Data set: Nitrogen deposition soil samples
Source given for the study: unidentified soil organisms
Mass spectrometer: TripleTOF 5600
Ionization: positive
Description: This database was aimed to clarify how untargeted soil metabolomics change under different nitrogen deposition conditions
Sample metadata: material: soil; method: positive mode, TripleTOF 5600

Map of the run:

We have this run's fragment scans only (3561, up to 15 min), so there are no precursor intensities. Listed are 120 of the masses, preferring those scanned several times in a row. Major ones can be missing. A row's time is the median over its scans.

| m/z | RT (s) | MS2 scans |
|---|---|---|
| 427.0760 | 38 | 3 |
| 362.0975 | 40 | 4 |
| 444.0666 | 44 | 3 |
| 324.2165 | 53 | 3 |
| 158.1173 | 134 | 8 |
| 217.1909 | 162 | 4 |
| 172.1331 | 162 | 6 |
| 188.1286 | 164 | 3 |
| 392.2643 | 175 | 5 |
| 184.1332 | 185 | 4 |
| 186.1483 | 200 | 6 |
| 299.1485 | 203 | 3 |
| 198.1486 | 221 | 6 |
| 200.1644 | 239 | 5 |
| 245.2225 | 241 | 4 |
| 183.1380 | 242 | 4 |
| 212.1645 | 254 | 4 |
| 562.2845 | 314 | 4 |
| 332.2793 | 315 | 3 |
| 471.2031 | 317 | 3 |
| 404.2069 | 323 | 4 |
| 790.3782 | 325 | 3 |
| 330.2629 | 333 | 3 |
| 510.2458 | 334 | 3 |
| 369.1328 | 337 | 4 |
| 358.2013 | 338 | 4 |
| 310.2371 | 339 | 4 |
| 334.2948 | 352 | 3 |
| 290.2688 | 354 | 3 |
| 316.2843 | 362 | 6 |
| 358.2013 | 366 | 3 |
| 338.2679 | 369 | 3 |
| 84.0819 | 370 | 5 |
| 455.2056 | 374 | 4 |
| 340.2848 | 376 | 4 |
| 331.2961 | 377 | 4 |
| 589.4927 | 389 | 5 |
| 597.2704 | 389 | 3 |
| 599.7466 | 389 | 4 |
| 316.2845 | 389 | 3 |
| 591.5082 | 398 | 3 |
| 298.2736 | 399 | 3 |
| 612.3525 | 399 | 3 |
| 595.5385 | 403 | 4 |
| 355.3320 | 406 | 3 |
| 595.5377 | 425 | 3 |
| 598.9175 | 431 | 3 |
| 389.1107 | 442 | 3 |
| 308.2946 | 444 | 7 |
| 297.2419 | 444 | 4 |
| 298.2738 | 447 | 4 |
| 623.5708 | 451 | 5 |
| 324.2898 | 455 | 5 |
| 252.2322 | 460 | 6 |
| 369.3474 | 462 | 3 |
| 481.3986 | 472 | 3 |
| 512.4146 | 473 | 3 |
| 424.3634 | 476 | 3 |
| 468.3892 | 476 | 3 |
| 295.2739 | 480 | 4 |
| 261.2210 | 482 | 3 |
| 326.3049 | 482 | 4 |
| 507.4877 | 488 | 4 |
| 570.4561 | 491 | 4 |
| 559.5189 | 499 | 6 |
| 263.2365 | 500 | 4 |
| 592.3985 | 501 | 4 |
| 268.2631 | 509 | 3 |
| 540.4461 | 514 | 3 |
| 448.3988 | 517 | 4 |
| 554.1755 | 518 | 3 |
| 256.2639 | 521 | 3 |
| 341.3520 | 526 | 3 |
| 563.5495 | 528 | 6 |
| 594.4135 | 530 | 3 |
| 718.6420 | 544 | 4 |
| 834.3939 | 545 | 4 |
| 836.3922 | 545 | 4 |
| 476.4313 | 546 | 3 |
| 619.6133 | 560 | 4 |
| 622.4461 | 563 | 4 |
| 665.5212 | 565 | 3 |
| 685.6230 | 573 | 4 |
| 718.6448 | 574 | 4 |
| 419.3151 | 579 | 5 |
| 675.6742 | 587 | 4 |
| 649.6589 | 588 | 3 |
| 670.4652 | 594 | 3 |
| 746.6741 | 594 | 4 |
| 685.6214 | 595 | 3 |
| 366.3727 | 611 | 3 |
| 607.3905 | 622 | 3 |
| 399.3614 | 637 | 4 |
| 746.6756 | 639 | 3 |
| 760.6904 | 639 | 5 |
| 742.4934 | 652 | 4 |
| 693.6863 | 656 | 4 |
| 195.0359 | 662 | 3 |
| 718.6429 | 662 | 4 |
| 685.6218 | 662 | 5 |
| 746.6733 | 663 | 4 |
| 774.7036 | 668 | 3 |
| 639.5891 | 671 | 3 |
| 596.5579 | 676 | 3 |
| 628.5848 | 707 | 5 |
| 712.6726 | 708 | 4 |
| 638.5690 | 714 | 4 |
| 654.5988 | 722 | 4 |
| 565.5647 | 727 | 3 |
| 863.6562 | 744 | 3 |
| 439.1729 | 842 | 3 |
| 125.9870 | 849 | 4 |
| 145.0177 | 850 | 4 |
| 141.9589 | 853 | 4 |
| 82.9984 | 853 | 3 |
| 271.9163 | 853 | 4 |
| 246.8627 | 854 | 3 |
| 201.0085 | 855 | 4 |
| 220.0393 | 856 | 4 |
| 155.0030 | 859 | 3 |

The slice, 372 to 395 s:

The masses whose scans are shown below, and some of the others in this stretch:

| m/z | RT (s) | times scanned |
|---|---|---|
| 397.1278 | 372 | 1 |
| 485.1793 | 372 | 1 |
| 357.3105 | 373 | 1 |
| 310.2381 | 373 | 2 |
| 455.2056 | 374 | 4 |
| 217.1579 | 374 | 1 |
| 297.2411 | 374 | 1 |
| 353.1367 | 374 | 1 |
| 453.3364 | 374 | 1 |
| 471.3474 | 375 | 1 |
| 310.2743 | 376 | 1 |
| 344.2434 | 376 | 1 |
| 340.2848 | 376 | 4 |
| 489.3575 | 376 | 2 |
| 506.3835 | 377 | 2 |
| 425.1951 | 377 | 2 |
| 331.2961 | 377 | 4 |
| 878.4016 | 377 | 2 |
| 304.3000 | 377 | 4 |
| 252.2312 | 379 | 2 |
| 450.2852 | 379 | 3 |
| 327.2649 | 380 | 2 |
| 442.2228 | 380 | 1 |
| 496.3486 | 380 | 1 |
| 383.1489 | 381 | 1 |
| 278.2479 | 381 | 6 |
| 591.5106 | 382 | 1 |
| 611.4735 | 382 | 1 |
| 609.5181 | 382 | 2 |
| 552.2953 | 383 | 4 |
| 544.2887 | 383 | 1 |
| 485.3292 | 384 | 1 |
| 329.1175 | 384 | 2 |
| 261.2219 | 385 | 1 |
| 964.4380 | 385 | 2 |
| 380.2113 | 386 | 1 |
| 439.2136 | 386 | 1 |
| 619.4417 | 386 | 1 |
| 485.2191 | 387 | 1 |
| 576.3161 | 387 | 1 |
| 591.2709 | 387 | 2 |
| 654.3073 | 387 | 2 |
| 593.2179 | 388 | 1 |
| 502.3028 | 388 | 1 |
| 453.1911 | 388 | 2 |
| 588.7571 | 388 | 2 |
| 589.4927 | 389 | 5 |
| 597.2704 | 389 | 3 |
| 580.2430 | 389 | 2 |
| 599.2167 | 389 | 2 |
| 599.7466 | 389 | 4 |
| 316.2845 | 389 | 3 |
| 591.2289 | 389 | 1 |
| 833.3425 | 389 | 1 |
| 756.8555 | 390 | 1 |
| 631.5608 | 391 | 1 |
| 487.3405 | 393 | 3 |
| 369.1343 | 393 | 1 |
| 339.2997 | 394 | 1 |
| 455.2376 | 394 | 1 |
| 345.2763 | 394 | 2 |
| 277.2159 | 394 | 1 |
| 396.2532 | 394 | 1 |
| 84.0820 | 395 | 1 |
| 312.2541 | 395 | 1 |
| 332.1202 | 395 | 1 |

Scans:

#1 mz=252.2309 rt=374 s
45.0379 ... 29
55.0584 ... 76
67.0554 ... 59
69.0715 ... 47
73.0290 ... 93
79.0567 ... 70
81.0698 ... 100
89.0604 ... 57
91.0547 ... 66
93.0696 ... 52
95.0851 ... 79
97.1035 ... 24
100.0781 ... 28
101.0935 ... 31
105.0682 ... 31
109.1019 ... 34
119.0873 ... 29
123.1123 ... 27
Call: The ion is C16H30NO+.
Annotated peaks:
109.1019 = C8H13+
105.0682 = C8H9+
95.0851 = C7H11+
93.0696 = C7H9+
91.0547 = C7H7+
81.0698 = C6H9+
69.0715 = C5H9+
67.0554 = C5H7+

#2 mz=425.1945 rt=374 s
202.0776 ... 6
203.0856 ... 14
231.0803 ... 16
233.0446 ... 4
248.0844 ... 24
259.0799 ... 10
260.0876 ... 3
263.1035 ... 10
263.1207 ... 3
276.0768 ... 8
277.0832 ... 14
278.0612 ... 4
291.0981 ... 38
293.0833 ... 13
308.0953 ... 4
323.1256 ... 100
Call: Tentative composition C25H29O6+.
Annotated peaks:
323.1256 = C20H19O4+
293.0833 = C18H13O4+
277.0832 = C18H13O3+
233.0446 = C12H9O5+
231.0803 = C17H11O+
203.0856 = C16H11+

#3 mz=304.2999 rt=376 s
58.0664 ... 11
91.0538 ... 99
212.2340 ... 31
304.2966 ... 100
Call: [M]+ of C21H38N: Benzododecinium, CCCCCCCCCCCC[N+](C)(C)Cc1ccccc1, or an isomer much like it. Likely class: Benzene and substituted derivatives.
Structure candidates for C21H38N [M]+, most likely first:
0.48 Benzododecinium, CCCCCCCCCCCC[N+](C)(C)Cc1ccccc1
0.52 not listed
Annotated peaks:
304.2966 = C21H38N+ (precursor)
91.0538 = C7H7+
58.0664 = C3H8N+

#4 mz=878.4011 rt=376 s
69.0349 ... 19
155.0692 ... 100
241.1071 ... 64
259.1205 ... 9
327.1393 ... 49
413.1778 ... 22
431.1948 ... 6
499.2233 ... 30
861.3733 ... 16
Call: Tentative composition C40H64NO20+.
Annotated peaks:
861.3733 = C40H61O20+ loss of NH3
327.1393 = C23H19O2+
241.1071 = C12H17O5+
155.0692 = C8H11O3+
69.0349 = C4H5O+

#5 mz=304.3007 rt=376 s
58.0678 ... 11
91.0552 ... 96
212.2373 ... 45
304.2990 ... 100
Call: [M]+ of C21H38N: Benzododecinium, CCCCCCCCCCCC[N+](C)(C)Cc1ccccc1, or an isomer much like it. Likely class: Benzene and substituted derivatives.
Structure candidates for C21H38N [M]+, most likely first:
0.48 Benzododecinium, CCCCCCCCCCCC[N+](C)(C)Cc1ccccc1
0.52 not listed
Annotated peaks:
304.2990 = C21H38N+ (precursor)
212.2373 = C14H30N+ loss of C7H8
91.0552 = C7H7+

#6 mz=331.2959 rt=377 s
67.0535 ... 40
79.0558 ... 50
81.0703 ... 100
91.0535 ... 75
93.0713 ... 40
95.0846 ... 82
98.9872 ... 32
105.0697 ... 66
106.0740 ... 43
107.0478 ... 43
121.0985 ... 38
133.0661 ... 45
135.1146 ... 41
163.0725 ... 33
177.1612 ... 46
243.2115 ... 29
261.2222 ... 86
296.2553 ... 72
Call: The ion is C18H39N2O3+. Another ion of the same compound would help confirm this.
Annotated peaks:
296.2553 = C18H34NO2+ loss of H2O + NH3
177.1612 = C8H21N2O2+
133.0661 = C9H9O+
121.0985 = C4H13N2O2+
107.0478 = C7H7O+
105.0697 = C8H9+
95.0846 = C7H11+
93.0713 = C7H9+
91.0535 = C7H7+
81.0703 = C6H9+
79.0558 = C6H7+
67.0535 = C5H7+

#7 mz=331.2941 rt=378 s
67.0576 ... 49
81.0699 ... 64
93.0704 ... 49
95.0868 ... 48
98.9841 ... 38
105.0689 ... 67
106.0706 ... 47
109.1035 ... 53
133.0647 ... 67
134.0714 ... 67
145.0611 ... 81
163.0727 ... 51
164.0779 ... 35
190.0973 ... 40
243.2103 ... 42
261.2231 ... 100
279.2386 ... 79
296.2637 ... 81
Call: The ion is C18H39N2O3+. Another ion of the same compound would help confirm this. Much of the strong signal is not assigned to this ion.

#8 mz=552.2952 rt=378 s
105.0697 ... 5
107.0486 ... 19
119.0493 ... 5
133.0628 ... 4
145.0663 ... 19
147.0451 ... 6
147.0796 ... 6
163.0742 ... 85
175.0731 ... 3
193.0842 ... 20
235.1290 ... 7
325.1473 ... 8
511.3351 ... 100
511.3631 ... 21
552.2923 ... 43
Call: Tentative composition C32H42NO7+. A better scan would help confirm this.
Annotated peaks:
552.2923 = C32H42NO7+ (precursor)
193.0842 = C11H13O3+
163.0742 = C10H11O2+
147.0796 = C10H11O+
147.0451 = C9H7O2+
145.0663 = C10H9O+
119.0493 = C8H7O+
107.0486 = C7H7O+
105.0697 = C8H9+

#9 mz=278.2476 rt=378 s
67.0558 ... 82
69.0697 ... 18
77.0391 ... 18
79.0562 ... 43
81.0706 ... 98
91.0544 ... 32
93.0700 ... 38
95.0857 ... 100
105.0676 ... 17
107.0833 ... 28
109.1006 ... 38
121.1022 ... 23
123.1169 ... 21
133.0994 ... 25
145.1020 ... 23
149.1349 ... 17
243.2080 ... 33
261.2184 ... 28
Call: The ion is C18H32NO+.
Annotated peaks:
243.2080 = C18H27+ loss of H2O + NH3
145.1020 = C11H13+
123.1169 = C9H15+
121.1022 = C9H13+
109.1006 = C8H13+
95.0857 = C7H11+
93.0700 = C7H9+
91.0544 = C7H7+
81.0706 = C6H9+
77.0391 = C6H5+
69.0697 = C5H9+
67.0558 = C5H7+

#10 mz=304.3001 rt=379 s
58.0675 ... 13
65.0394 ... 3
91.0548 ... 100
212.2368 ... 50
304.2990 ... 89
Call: [M]+ of C21H38N: Benzododecinium, CCCCCCCCCCCC[N+](C)(C)Cc1ccccc1, or an isomer much like it. Likely class: Benzene and substituted derivatives.
Structure candidates for C21H38N [M]+, most likely first:
0.48 Benzododecinium, CCCCCCCCCCCC[N+](C)(C)Cc1ccccc1
0.52 not listed
Annotated peaks:
304.2990 = C21H38N+ (precursor)
212.2368 = C14H30N+ loss of C7H8
91.0548 = C7H7+

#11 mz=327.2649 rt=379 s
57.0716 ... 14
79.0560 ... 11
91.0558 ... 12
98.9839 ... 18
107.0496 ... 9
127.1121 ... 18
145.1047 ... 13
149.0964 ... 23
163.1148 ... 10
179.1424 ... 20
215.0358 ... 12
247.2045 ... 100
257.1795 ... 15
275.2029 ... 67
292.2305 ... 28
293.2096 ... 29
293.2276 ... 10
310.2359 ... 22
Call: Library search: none. Candidate ion formulas, none certain: C18H35N2O3+, score 0.77. If right, neutral C18H34N2O3, [M+H]+. Assuming C18H35N2O3+: peaks explained: 310.2359 C18H32NO3+, 247.2045 C17H27O+, 179.1424 C12H19O+, 149.0964 C10H13O+, 127.1121 C8H15O+, 107.0496 C7H7O+, 91.0558 C7H7+, 57.0716 C4H9+. Mass differences fit H2O + NH3 to 292.2305.

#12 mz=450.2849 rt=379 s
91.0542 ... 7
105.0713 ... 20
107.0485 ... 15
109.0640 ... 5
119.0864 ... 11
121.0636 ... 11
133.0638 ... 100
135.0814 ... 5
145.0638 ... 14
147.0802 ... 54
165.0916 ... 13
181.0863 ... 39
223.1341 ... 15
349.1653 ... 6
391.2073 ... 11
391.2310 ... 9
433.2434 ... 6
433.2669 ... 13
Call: Likely formula C25H36O6 ([M+NH4]+, ion C25H40NO6+).
Annotated peaks:
391.2073 = C22H31O6+ loss of C3H9N
349.1653 = C19H25O6+
223.1341 = C13H19O3+
181.0863 = C10H13O3+
165.0916 = C10H13O2+
147.0802 = C10H11O+
145.0638 = C10H9O+
135.0814 = C9H11O+
133.0638 = C9H9O+
121.0636 = C8H9O+
119.0864 = C9H11+
109.0640 = C7H9O+
107.0485 = C7H7O+
105.0713 = C8H9+
91.0542 = C7H7+

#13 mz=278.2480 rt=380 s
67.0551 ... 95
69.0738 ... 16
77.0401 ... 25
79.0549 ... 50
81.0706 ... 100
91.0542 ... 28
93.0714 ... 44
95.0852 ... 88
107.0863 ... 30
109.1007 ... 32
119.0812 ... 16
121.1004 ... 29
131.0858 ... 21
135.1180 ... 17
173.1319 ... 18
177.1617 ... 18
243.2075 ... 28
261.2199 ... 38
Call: The ion is C18H32NO+.
Annotated peaks:
261.2199 = C18H29O+ loss of NH3
135.1180 = C10H15+
131.0858 = C10H11+
121.1004 = C9H13+
109.1007 = C8H13+
107.0863 = C8H11+
95.0852 = C7H11+
93.0714 = C7H9+
91.0542 = C7H7+
81.0706 = C6H9+
79.0549 = C6H7+
77.0401 = C6H5+
67.0551 = C5H7+

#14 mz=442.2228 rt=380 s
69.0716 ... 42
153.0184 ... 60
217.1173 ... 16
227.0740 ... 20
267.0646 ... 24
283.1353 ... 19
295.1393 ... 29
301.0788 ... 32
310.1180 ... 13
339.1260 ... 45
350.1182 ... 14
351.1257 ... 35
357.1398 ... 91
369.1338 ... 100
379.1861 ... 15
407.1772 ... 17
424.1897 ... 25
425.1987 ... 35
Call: The ion is C25H32NO6+.
Annotated peaks:
425.1987 = C25H29O6+ loss of NH3
369.1338 = C21H21O6+ loss of C4H11N
283.1353 = C18H19O3+
267.0646 = C16H11O4+
153.0184 = C7H5O4+
69.0716 = C5H9+

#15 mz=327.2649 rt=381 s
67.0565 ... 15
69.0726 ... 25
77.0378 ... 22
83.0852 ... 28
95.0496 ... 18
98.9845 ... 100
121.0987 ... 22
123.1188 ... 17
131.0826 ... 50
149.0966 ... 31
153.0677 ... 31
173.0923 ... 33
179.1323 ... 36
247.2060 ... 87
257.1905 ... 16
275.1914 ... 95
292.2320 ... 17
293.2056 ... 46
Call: Tentative composition C18H35N2O3+. Another ion of the same compound would help confirm this.

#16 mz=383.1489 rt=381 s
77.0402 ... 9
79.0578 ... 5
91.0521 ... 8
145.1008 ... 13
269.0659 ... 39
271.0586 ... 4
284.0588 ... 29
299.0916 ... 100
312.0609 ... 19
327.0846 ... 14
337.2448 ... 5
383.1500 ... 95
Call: Likely formula C22H22O6 ([M+H]+, ion C22H23O6+). A better scan would help confirm this.
Annotated peaks:
383.1500 = C22H23O6+ (precursor)
327.0846 = C18H15O6+ loss of C4H8
299.0916 = C17H15O5+ loss of C5H8O
271.0586 = C15H11O5+
145.1008 = C11H13+
77.0402 = C6H5+

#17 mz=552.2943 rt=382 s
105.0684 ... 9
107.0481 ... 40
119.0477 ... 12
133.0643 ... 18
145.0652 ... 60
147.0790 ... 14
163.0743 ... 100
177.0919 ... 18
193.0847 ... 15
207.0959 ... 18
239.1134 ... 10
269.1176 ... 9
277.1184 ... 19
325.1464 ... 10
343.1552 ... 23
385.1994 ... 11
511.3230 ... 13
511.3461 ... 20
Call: Tentative composition C32H42NO7+.
Annotated peaks:
385.1994 = C23H29O5+
343.1552 = C20H23O5+
325.1464 = C20H21O4+
269.1176 = C17H17O3+
239.1134 = C9H19O7+
193.0847 = C11H13O3+
177.0919 = C11H13O2+
163.0743 = C10H11O2+
147.0790 = C10H11O+
145.0652 = C10H9O+
133.0643 = C9H9O+
119.0477 = C8H7O+
107.0481 = C7H7O+
105.0684 = C8H9+

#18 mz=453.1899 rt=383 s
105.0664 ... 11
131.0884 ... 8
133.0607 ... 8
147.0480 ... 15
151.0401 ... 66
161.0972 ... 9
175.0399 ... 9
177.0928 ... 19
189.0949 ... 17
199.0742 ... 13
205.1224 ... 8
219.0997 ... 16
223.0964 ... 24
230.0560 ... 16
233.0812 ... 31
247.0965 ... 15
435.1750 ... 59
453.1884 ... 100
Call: Likely formula C26H28O7 ([M+H]+, ion C26H29O7+). A better scan would help confirm this.
Annotated peaks:
453.1884 = C26H29O7+ (precursor)
247.0965 = C14H15O4+
233.0812 = C13H13O4+
223.0964 = C12H15O4+
219.0997 = C13H15O3+
205.1224 = C13H17O2+
199.0742 = C13H11O2+
177.0928 = C11H13O2+
175.0399 = C10H7O3+
161.0972 = C11H13O+
151.0401 = C8H7O3+

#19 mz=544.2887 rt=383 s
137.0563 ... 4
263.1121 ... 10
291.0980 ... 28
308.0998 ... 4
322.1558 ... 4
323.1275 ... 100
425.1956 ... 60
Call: The ion is C30H42NO8+.
Annotated peaks:
425.1956 = C25H29O6+
323.1275 = C20H19O4+
263.1121 = C11H19O7+

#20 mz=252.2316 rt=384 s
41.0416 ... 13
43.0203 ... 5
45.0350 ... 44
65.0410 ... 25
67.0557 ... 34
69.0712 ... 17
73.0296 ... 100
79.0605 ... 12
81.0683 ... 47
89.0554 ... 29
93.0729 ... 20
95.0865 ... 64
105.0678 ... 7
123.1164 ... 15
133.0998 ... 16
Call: The ion is C16H30NO+.
Annotated peaks:
133.0998 = C10H13+
123.1164 = C9H15+
95.0865 = C7H11+
81.0683 = C6H9+
69.0712 = C5H9+
67.0557 = C5H7+
45.0350 = C2H5O+

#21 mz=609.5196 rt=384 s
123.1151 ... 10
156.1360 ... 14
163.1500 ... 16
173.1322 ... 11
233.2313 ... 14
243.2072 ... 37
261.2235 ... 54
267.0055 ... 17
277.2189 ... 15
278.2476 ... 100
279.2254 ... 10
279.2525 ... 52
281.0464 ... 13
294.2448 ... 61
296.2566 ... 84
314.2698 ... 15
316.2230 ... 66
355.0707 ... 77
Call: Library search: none. Formula: undetermined.

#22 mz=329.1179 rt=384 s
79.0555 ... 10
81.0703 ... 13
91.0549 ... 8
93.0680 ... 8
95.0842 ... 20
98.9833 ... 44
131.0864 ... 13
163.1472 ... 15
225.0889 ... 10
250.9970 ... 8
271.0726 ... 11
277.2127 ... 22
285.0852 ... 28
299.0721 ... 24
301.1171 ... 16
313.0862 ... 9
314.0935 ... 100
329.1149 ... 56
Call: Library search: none. Formula: undetermined. By mass alone: 91.0549 C7H7+, 81.0703 C6H9+, 79.0555 C6H7+.

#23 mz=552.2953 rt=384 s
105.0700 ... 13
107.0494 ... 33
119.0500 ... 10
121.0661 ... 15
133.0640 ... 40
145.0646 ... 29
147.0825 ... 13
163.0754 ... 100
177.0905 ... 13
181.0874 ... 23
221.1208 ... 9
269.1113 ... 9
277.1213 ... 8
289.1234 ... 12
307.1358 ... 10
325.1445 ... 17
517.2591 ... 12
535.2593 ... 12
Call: Tentative composition C32H42NO7+.
Annotated peaks:
517.2591 = C32H37O6+ loss of H2O + NH3
325.1445 = C20H21O4+
307.1358 = C20H19O3+
289.1234 = C20H17O2+
277.1213 = C19H17O2+
181.0874 = C10H13O3+
177.0905 = C11H13O2+
163.0754 = C10H11O2+
145.0646 = C10H9O+
133.0640 = C9H9O+
121.0661 = C8H9O+
119.0500 = C8H7O+
107.0494 = C7H7O+
105.0700 = C8H9+

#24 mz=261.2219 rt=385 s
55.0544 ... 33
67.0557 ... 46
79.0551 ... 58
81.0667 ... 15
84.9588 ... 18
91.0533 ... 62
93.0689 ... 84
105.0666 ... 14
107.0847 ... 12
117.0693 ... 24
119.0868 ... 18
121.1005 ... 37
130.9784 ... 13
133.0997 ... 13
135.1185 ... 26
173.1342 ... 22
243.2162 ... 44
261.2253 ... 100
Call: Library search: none. Candidate ion formulas, none certain: C18H29O+, score 0.66. Assuming C18H29O+: assigned ions: 173.1342 C13H17+, 135.1185 C10H15+, 133.0997 C10H13+, 121.1005 C9H13+, 119.0868 C9H11+, 117.0693 C9H9+, 107.0847 C8H11+, 93.0689 C7H9+, 91.0533 C7H7+, 79.0551 C6H7+, 67.0557 C5H7+, 55.0544 C4H7+.

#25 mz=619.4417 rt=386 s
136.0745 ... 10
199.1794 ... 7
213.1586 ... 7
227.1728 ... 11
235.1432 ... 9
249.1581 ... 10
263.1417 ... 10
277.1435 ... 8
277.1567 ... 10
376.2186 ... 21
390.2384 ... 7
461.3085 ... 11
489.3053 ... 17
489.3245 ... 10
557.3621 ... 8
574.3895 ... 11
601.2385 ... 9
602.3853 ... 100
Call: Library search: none. Formula: undetermined.

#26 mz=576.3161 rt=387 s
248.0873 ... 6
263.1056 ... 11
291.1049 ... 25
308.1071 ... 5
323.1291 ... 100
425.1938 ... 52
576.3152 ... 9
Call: Tentative composition C31H46NO9+. Much of the strong signal is not assigned to this ion.

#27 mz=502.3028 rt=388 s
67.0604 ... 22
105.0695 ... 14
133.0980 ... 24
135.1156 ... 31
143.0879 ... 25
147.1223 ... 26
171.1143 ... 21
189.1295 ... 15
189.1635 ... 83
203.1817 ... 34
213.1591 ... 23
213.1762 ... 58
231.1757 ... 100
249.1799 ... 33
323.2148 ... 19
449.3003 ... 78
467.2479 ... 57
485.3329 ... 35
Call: Tentative composition C25H44NO9+. A better scan would help confirm this.

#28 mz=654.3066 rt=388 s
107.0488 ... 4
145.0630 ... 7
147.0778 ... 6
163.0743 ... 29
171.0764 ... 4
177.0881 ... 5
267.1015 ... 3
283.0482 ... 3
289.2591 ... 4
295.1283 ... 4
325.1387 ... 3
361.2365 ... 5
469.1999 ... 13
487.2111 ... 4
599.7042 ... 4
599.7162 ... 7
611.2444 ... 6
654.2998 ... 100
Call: Likely formula C39H40O8 ([M+NH4]+, ion C39H44NO8+). A better scan would help confirm this.
Annotated peaks:
654.2998 = C39H44NO8+ (precursor)
487.2111 = C30H31O6+
469.1999 = C30H29O5+
361.2365 = C22H33O4+
267.1015 = C17H15O3+
163.0743 = C10H11O2+
107.0488 = C7H7O+

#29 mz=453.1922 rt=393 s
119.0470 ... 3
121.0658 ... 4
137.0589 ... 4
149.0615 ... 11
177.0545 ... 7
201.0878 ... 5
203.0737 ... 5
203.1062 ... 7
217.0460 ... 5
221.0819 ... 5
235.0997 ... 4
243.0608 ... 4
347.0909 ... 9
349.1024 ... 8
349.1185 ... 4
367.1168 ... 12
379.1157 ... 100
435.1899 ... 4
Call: Likely formula C26H28O7 ([M+H]+, ion C26H29O7+).
Annotated peaks:
379.1157 = C22H19O6+ loss of C4H10O
367.1168 = C21H19O6+ loss of C5H10O
221.0819 = C12H13O4+
203.1062 = C13H15O2+
177.0545 = C10H9O3+
137.0589 = C8H9O2+
121.0658 = C8H9O+

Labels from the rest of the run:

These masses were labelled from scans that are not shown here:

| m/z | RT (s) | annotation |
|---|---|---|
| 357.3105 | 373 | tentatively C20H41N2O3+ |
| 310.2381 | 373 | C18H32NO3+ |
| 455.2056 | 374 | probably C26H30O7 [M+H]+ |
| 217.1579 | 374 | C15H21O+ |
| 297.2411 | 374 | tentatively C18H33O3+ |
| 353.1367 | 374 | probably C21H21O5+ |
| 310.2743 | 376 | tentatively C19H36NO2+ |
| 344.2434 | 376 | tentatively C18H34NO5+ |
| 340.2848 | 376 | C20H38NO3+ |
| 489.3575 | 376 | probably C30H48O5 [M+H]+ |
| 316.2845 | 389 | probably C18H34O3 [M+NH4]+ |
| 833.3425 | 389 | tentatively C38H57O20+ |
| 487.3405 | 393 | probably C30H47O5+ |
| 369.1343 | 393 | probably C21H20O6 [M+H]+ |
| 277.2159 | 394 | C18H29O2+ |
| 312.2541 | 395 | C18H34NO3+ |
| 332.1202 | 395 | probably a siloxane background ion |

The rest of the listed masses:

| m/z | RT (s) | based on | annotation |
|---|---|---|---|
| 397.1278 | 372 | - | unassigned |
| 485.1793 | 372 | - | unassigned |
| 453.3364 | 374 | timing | probably [M+H-2H2O]+ of the molecule that gives 489.3575 (C30H48O5) |
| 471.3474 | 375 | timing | probably [M+H-H2O]+ of the molecule that gives 489.3575 (C30H48O5) |
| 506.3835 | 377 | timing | probably [M+NH4]+ of the molecule that gives 489.3575 (C30H48O5) |
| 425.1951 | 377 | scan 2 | tentatively C25H29O6+ |
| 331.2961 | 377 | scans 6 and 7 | probably C18H39N2O3+ |
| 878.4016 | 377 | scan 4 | tentatively C40H64NO20+ |
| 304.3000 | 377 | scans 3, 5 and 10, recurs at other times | Benzododecinium or an isomer, C21H38N [M]+, usually a lab contaminant (perhaps background, or a peak's tail) |
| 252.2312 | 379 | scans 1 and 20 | C16H30NO+ |
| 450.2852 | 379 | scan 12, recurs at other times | probably C25H36O6 [M+NH4]+ (perhaps background, or a peak's tail) |
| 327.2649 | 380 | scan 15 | tentatively C18H35N2O3+ |
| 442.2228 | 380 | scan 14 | C25H32NO6+ |
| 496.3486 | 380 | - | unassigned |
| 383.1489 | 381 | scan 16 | probably C22H22O6 [M+H]+ |
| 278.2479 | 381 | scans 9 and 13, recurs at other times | C18H32NO+ (perhaps background, or a peak's tail) |
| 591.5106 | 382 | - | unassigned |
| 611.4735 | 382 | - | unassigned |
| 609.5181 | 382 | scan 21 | unassigned |
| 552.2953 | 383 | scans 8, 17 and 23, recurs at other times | tentatively C32H42NO7+ (perhaps background, or a peak's tail) |
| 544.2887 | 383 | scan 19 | C30H42NO8+ |
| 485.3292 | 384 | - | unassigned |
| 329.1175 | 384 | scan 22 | unassigned |
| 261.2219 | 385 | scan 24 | unassigned |
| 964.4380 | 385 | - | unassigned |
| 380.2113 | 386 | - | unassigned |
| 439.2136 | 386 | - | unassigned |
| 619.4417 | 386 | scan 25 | unassigned |
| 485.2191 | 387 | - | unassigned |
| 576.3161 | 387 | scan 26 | tentatively C31H46NO9+ (the spectrum may be mixed) |
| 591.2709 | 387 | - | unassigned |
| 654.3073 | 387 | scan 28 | probably C39H40O8 [M+NH4]+ |
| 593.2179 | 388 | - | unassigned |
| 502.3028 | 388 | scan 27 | tentatively C25H44NO9+ |
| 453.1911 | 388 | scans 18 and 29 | probably C26H28O7 [M+H]+ |
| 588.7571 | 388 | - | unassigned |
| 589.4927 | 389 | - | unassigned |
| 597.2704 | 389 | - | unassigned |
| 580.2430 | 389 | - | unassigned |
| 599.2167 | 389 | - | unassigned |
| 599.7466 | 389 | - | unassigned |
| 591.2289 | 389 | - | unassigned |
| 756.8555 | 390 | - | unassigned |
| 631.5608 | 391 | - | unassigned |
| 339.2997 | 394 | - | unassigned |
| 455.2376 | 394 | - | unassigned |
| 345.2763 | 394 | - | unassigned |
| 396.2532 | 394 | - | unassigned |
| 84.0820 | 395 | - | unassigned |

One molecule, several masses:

- At 376 s, 4 masses probably come from one molecule, C30H48O5: 489.3575 [M+H]+, 506.3835 [M+NH4]+, 471.3474 [M+H-H2O]+ and 453.3364 [M+H-2H2O]+.